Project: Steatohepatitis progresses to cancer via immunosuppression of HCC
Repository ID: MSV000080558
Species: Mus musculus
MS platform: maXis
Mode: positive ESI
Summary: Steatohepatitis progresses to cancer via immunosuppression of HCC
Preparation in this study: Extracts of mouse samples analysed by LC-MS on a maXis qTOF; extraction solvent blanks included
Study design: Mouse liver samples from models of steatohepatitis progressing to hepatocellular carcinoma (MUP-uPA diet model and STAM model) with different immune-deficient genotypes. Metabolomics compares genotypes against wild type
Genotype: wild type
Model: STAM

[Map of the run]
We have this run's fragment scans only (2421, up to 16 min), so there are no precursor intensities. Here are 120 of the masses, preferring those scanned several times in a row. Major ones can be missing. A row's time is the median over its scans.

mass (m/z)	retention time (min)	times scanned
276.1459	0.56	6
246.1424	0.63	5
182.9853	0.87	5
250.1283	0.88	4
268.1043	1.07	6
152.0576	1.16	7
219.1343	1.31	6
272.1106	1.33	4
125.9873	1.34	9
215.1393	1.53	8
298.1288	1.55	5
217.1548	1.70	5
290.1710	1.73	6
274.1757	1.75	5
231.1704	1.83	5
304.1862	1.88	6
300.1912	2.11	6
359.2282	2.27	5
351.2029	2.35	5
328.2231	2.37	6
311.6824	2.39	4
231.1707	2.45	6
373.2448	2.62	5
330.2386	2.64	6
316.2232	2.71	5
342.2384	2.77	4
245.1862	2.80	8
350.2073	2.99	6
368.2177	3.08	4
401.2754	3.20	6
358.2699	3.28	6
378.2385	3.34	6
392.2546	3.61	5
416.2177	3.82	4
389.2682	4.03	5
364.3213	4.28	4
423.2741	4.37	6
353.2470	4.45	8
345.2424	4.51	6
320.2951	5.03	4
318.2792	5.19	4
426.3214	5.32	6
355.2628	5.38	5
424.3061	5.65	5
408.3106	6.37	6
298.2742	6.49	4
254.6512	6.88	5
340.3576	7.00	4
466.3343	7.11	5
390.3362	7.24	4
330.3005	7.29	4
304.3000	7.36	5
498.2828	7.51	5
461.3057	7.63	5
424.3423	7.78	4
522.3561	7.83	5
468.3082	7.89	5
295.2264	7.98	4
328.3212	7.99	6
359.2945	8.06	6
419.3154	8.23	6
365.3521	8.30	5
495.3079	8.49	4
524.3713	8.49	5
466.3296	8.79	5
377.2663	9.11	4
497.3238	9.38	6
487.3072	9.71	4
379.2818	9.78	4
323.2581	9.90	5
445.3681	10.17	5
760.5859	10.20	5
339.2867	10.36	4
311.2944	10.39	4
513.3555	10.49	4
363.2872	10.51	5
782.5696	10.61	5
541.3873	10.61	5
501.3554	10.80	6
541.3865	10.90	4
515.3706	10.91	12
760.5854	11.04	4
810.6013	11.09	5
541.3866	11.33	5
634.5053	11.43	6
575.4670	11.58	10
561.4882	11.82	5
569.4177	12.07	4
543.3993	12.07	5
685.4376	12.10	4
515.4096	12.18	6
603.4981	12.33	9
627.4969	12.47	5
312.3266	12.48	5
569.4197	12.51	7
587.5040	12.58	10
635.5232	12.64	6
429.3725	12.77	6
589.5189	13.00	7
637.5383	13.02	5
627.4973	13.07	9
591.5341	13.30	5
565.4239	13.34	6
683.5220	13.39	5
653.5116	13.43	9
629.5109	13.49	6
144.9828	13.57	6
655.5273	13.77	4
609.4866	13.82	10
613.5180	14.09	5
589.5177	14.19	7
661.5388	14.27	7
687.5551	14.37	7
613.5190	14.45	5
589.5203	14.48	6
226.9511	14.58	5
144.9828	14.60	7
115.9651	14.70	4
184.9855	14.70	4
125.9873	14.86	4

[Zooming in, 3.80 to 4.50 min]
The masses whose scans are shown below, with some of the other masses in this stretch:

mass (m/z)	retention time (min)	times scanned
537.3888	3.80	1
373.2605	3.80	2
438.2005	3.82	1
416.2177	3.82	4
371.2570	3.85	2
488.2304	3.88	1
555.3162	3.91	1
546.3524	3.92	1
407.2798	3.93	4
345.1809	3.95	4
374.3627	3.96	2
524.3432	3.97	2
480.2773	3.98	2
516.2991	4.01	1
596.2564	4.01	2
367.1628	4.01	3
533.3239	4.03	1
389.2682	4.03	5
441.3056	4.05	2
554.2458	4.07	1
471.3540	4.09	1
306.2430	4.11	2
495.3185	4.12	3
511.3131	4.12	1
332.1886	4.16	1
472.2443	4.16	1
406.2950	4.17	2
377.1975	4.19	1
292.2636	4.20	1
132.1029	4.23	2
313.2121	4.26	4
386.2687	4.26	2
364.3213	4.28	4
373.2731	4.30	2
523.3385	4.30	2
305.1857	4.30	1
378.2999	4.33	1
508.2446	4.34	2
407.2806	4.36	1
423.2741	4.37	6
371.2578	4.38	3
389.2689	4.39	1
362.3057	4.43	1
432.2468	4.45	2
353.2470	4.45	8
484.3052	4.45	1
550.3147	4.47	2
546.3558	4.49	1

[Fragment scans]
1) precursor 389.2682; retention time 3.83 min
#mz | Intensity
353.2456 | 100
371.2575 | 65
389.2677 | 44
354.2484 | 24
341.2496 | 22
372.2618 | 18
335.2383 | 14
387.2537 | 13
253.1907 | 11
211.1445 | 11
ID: Composition C24H37O4+; not identified further. This scan alone may not settle the call.

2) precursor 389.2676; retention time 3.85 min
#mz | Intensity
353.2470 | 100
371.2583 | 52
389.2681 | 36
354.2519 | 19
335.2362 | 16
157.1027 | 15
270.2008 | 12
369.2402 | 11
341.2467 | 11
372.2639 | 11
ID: Composition C24H37O4+; not identified further. (p = 0.97). Class: Steroids and steroid derivatives. This scan alone may not settle the call.
Annotated peaks: m/z 389.2681 C24H37O4+ (precursor); m/z 371.2583 C24H35O3+ (H2O lost); m/z 353.2470 C24H33O2+ (2 H2O lost); m/z 335.2362 C24H31O+ (3 H2O lost); m/z 157.1027 C12H13+
Structure candidates, most likely first: 3,12-Diketocholanic acid, CC(CCC(=O)O)C1CCC2C3CCC4CC(=O)CCC4(C)C3CC(=O)C12C as [M+H]+, p=9%; CC(CCC(=O)O)C1CCC2C3C(O)C(O)C4CC(O)CCC4(C)C3CC(O)C12C as [M+H-2H2O]+, p=6%; 3beta,7alpha,12alpha-Trihydroxychol-5-en-24-oic Acid, CC(CCC(=O)O)C1CCC2C3C(O)C=C4CC(O)CCC4(C)C3CC(O)C12C as [M+H-H2O]+, p=3%; 3,6-Diketocholanic acid, CC(CCC(=O)O)C1CCC2C3CC(=O)C4CC(=O)CCC4(C)C3CCC12C as [M+H]+, p=3%; other, p=79%

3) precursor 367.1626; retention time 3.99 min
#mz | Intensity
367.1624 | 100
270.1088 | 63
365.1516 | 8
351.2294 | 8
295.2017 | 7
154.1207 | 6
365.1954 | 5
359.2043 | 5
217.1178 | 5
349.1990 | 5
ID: Ion formula probably C19H24N2NaO4+. This scan alone may not settle the call.

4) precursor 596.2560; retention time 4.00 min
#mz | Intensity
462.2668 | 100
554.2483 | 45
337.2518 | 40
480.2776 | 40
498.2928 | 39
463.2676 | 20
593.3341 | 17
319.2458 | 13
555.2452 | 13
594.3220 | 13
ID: Composition C26H46NO10S2+; not identified further. This scan alone may not settle the call. (p = 0.97).
Annotated peaks: m/z 554.2483 C24H44NO9S2+ (C2H2O lost); m/z 498.2928 C26H44NO6S+ (H2O4S lost); m/z 319.2458 C21H35S+
Structure candidates for C26H45NO10S2 [M+H]+, most likely first: 3-Sulfocholyltaurine, CC(CCC(=O)NCCS(=O)(=O)O)C1CCC2C3C(O)CC4CC(OS(=O)(=O)O)CCC4(C)C3CC(O)C12C, p=17%; CC(CCC(=O)NCCS(=O)(=O)O)C1CCC2C3C(OS(=O)(=O)O)CC4CC(O)CCC4(C)C3CC(O)C12C, p=7%; CC(CCC(=O)NCCS(=O)(=O)O)C1CCC2C3C(OS(=O)(=O)O)C(O)C4CC(O)CCC4(C)C3CCC12C, p=3%; other, p=73%

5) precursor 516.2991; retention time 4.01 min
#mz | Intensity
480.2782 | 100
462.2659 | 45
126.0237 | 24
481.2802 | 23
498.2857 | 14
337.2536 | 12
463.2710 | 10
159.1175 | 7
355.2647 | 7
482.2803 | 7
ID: [M+H]+ of C26H45NO7S. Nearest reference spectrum taurohyocholic acid, CC(CCC(=O)NCCS(=O)(=O)O)C1CCC2C3C(O)C(O)C4CC(O)CCC4(C)C3CCC12C; the fit is partial, so an isomer is as likely. Compound class: Steroids and steroid derivatives.
Annotated peaks: m/z 480.2782 C26H42NO5S+ (2 H2O lost); m/z 355.2647 C24H35O2+; m/z 337.2536 C24H33O+

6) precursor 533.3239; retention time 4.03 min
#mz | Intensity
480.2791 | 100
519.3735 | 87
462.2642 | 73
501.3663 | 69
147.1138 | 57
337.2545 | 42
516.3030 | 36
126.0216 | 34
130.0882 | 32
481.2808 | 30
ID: Appears at about the same time as scan 5, and the two masses fit one molecule, C26H45NO7S, as [M+H]+ there and [M+NH4]+ here. That would make the ion C26H49N2O7S+.
Annotated peaks: m/z 516.3030 C26H46NO7S+ (NH3 lost); m/z 480.2791 C26H42NO5S+ (2 H2O + NH3 lost); m/z 147.1138 C6H15N2O2+

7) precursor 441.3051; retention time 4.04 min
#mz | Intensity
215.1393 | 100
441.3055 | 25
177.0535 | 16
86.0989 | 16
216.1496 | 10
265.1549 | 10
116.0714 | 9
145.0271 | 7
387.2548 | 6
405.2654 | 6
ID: Ion formula probably C22H41N4O5+. This scan alone may not settle the call. (p = 0.74).
Annotated peaks: m/z 441.3055 C22H41N4O5+ (precursor); m/z 265.1549 C14H21N2O3+; m/z 216.1496 C13H18N3+; m/z 215.1393 C10H19N2O3+; m/z 177.0535 C8H7N3O2+•; m/z 116.0714 C5H10NO2+

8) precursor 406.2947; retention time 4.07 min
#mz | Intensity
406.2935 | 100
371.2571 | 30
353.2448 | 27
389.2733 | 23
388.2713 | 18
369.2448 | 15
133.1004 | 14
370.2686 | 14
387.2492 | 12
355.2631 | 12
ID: No confident match or formula.

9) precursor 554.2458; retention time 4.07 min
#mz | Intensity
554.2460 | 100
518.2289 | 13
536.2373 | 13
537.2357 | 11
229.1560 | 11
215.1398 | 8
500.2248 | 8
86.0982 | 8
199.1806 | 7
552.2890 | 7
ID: Neutral losses: H2O to 536.2373.

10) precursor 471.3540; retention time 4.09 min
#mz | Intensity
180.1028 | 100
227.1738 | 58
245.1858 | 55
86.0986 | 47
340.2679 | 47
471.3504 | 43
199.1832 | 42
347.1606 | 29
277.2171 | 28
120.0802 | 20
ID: Ion formula probably C24H47N4O5+.

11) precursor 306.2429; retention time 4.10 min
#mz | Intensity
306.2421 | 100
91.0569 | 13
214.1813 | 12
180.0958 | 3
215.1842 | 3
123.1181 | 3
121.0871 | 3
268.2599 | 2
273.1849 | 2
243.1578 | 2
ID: Composition C19H32NO2+; not identified further.

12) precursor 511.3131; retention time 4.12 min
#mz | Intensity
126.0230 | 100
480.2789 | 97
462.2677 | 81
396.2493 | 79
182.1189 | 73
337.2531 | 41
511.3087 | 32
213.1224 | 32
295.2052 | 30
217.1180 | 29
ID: Ion formula probably C25H43N4O7+. This scan alone may not settle the call.

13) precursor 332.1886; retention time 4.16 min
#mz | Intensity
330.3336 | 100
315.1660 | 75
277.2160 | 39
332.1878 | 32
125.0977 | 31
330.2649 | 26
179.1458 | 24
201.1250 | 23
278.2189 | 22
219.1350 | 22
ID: Ion formula probably C16H30NO4S+. This scan alone may not settle the call. Much of the strong signal is not assigned to this ion.

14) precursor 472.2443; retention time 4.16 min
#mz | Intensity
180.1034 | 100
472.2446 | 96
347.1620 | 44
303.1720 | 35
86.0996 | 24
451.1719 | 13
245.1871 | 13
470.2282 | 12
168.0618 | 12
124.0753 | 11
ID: Ion formula probably C25H34N3O6+. (p = 0.58).
Annotated peaks: m/z 472.2446 C25H34N3O6+ (precursor); m/z 347.1620 C18H23N2O5+; m/z 303.1720 C17H23N2O3+; m/z 245.1871 C12H25N2O3+; m/z 180.1034 C10H14NO2+; m/z 168.0618 C3H10N3O5+; m/z 124.0753 C7H10NO+

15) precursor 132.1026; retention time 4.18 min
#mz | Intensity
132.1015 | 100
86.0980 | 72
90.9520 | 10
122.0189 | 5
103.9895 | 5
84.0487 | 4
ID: Composition C6H14NO2+; not identified further. This scan alone may not settle the call.

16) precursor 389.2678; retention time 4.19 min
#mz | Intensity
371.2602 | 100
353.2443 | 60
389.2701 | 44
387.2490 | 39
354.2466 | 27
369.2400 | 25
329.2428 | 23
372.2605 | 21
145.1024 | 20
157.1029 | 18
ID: Fragments with one fitting formula: 145.1024 C11H13+.

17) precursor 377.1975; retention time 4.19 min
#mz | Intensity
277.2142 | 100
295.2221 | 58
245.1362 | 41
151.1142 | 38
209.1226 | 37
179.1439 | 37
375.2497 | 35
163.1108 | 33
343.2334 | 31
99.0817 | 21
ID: Unknown.

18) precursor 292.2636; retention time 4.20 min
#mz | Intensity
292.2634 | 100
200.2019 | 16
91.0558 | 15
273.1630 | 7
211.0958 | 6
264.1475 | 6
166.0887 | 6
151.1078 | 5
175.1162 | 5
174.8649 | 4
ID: Composition C19H34NO+; not identified further.

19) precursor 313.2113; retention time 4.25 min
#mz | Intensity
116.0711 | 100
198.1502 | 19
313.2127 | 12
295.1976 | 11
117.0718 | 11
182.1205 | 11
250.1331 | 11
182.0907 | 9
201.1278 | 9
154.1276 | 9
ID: Likely formula C16H28N2O4 ([M+H]+, ion C16H29N2O4+). (p = 0.79).
Annotated peaks: m/z 313.2127 C16H29N2O4+ (precursor); m/z 201.1278 C14H17O+; m/z 198.1502 C11H20NO2+; m/z 116.0711 C5H10NO2+

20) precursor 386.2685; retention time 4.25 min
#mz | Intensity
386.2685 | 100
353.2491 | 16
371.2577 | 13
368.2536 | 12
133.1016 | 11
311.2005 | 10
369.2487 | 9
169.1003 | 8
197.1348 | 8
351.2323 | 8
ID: Composition C24H36NO3+; not identified further.

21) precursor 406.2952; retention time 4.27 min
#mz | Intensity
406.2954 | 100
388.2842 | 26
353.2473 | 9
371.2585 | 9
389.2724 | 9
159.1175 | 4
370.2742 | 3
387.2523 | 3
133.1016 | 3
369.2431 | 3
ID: Composition C24H40NO4+; not identified further. (p = 0.99).
Annotated peaks: m/z 406.2954 C24H40NO4+ (precursor); m/z 388.2842 C24H38NO3+ (H2O lost); m/z 371.2585 C24H35O3+ (H2O + NH3 lost); m/z 370.2742 C24H36NO2+ (2 H2O lost); m/z 353.2473 C24H33O2+ (2 H2O + NH3 lost); m/z 159.1175 C12H15+; m/z 133.1016 C10H13+

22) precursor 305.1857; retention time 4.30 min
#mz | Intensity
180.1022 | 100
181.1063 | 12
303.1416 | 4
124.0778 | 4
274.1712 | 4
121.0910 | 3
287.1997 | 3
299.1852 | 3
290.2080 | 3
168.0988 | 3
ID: Likely formula C17H24N2O3 ([M+H]+, ion C17H25N2O3+). This scan alone may not settle the call. (p = 0.74).
Annotated peaks: m/z 180.1022 C10H14NO2+

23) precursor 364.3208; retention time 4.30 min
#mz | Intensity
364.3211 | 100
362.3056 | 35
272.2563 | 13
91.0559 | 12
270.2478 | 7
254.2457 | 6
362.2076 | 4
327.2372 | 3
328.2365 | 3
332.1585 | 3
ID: Ion formula probably C23H42NO2+.

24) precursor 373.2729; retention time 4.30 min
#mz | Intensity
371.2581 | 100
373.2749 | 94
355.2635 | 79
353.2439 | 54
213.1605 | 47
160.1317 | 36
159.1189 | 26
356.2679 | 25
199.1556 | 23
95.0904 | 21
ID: Neutral losses: H2O to 355.2635.

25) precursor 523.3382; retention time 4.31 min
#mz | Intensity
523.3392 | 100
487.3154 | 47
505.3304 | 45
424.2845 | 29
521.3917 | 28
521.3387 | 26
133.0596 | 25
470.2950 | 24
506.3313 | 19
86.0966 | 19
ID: Ion formula probably C28H47N2O7+.

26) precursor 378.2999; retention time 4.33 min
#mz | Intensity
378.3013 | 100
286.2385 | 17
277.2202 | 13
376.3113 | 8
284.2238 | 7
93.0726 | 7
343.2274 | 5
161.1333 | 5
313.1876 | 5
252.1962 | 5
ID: Composition C23H40NO3+; not identified further.

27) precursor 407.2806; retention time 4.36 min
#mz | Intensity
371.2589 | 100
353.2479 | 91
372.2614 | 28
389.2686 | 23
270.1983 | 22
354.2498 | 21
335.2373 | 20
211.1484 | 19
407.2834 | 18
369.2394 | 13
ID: Composition C24H39O5+; not identified further. (p = 1.00). Class: Steroids and steroid derivatives.
Annotated peaks: m/z 407.2834 C24H39O5+ (precursor); m/z 389.2686 C24H37O4+ (H2O lost); m/z 371.2589 C24H35O3+ (2 H2O lost); m/z 353.2479 C24H33O2+ (3 H2O lost); m/z 335.2373 C24H31O+; m/z 270.1983 C19H26O+•; m/z 211.1484 C16H19+

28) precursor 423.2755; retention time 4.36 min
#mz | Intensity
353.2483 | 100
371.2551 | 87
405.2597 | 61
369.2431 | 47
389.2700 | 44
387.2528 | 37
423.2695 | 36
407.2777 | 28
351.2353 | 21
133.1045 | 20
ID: No annotation.

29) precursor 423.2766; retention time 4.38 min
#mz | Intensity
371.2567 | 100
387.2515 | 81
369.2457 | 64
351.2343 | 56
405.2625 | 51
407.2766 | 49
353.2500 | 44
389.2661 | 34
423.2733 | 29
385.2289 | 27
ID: Composition C24H39O6+; not identified further. This scan alone may not settle the call.

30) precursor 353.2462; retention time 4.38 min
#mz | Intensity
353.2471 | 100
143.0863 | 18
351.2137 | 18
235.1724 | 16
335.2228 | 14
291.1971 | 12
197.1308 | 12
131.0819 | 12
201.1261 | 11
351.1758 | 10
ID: Composition C24H33O2+; not identified further. This scan alone may not settle the call.

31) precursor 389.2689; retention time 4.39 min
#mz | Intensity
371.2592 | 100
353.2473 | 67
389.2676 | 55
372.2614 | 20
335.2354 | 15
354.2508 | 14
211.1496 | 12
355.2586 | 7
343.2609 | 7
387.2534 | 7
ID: Composition C24H37O4+; not identified further. (p = 1.00).
Annotated peaks: m/z 389.2676 C24H37O4+ (precursor); m/z 371.2592 C24H35O3+ (H2O lost); m/z 353.2473 C24H33O2+ (2 H2O lost); m/z 211.1496 C16H19+

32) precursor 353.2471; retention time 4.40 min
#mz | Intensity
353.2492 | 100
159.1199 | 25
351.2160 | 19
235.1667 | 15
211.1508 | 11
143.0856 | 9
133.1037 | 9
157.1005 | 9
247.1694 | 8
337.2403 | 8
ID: Ion formula probably C24H33O2+.

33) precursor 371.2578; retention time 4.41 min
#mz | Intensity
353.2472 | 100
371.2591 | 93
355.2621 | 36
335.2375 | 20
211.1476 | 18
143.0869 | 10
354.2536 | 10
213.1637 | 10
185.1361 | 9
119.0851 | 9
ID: Composition C24H35O3+; not identified further. This scan alone may not settle the call. (p = 0.97).
Annotated peaks: m/z 371.2591 C24H35O3+ (precursor); m/z 353.2472 C24H33O2+ (H2O lost); m/z 335.2375 C24H31O+ (2 H2O lost); m/z 213.1637 C16H21+; m/z 143.0869 C11H11+; m/z 119.0851 C9H11+

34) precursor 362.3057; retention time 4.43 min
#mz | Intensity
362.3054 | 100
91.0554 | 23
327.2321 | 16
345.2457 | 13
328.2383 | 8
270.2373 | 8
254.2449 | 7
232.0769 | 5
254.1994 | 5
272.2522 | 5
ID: Composition C23H40NO2+; not identified further.

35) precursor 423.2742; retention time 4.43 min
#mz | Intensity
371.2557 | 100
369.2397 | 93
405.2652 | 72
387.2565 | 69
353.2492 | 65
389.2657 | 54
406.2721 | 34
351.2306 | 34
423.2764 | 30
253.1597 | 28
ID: Likely formula C24H38O6 ([M+H]+, ion C24H39O6+).

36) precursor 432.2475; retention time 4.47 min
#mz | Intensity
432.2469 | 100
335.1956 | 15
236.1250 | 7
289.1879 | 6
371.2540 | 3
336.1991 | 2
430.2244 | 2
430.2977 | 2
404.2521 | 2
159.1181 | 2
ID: Likely formula C21H35N3O5 ([M+Na]+, ion C21H35N3NaO5+). This ion alone may not settle the call. (p = 0.83).
Annotated peaks: m/z 432.2469 C21H35N3NaO5+ (precursor); m/z 404.2521 C20H35N3NaO4+ (CO lost); m/z 335.1956 C16H28N2NaO4+ (C5H7NO lost); m/z 236.1250 C8H18N3O5+; m/z 159.1181 C12H15+

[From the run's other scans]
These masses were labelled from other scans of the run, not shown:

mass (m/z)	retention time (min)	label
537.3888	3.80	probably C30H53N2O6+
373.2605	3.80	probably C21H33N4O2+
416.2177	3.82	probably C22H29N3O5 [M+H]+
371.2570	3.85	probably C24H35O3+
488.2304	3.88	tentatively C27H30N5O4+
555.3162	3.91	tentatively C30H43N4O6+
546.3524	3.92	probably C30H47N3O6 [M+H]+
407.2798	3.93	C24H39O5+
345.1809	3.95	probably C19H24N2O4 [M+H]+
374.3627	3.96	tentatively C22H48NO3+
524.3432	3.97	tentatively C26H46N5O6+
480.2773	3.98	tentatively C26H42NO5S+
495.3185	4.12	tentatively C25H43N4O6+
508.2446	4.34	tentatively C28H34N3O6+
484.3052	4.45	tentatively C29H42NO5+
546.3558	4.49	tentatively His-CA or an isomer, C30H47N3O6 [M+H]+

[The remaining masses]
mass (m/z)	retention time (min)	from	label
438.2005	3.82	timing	probably [M+Na]+ of the molecule that gives 416.2177 (C22H29N3O5)
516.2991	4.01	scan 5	tentatively taurohyocholic acid or an isomer, C26H45NO7S [M+H]+
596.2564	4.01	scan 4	probably C26H46NO10S2+
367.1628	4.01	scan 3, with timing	probably [M+Na]+ of the molecule that gives 345.1809 (C19H24N2O4)
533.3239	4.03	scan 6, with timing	probably [M+NH4]+ of the molecule that gives 516.2991 (tentatively taurohyocholic acid or an isomer)
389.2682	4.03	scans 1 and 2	probably C24H37O4+
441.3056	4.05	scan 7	tentatively C22H41N4O5+
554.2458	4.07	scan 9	unknown
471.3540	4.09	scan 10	tentatively C24H47N4O5+
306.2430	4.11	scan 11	probably C19H32NO2+
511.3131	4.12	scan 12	tentatively C25H43N4O7+
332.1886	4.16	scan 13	tentatively C16H30NO4S+ (the spectrum may be mixed)
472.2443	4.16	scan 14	tentatively C25H34N3O6+
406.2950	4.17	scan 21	C24H40NO4+
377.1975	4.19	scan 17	unknown
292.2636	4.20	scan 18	probably C19H34NO+
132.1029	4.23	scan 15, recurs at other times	probably C6H14NO2+ (perhaps background, or a peak's tail)
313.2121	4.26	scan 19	probably C16H28N2O4 [M+H]+
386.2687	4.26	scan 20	probably C24H36NO3+
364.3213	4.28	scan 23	tentatively C23H42NO2+
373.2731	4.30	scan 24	unknown
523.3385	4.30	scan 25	tentatively C28H47N2O7+
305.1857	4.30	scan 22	probably C17H24N2O3 [M+H]+
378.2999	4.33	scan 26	probably C23H40NO3+
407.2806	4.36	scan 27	C24H39O5+
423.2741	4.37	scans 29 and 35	probably C24H38O6 [M+H]+
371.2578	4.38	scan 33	probably C24H35O3+
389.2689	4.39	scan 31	C24H37O4+
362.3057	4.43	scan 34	probably C23H40NO2+
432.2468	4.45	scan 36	probably C21H35N3O5 [M+Na]+
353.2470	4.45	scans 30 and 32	probably C24H33O2+
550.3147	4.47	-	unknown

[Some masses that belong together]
- At 3.82 min, 2 masses probably come from one molecule, C22H29N3O5: 416.2177 [M+H]+ and 438.2005 [M+Na]+.
- At 3.95 min, 2 masses probably come from one molecule, C19H24N2O4: 345.1809 [M+H]+ and 367.1628 [M+Na]+.
- At 4.01 min, 2 masses probably come from one molecule, tentatively taurohyocholic acid or an isomer (C26H45NO7S): 516.2991 [M+H]+ and 533.3239 [M+NH4]+.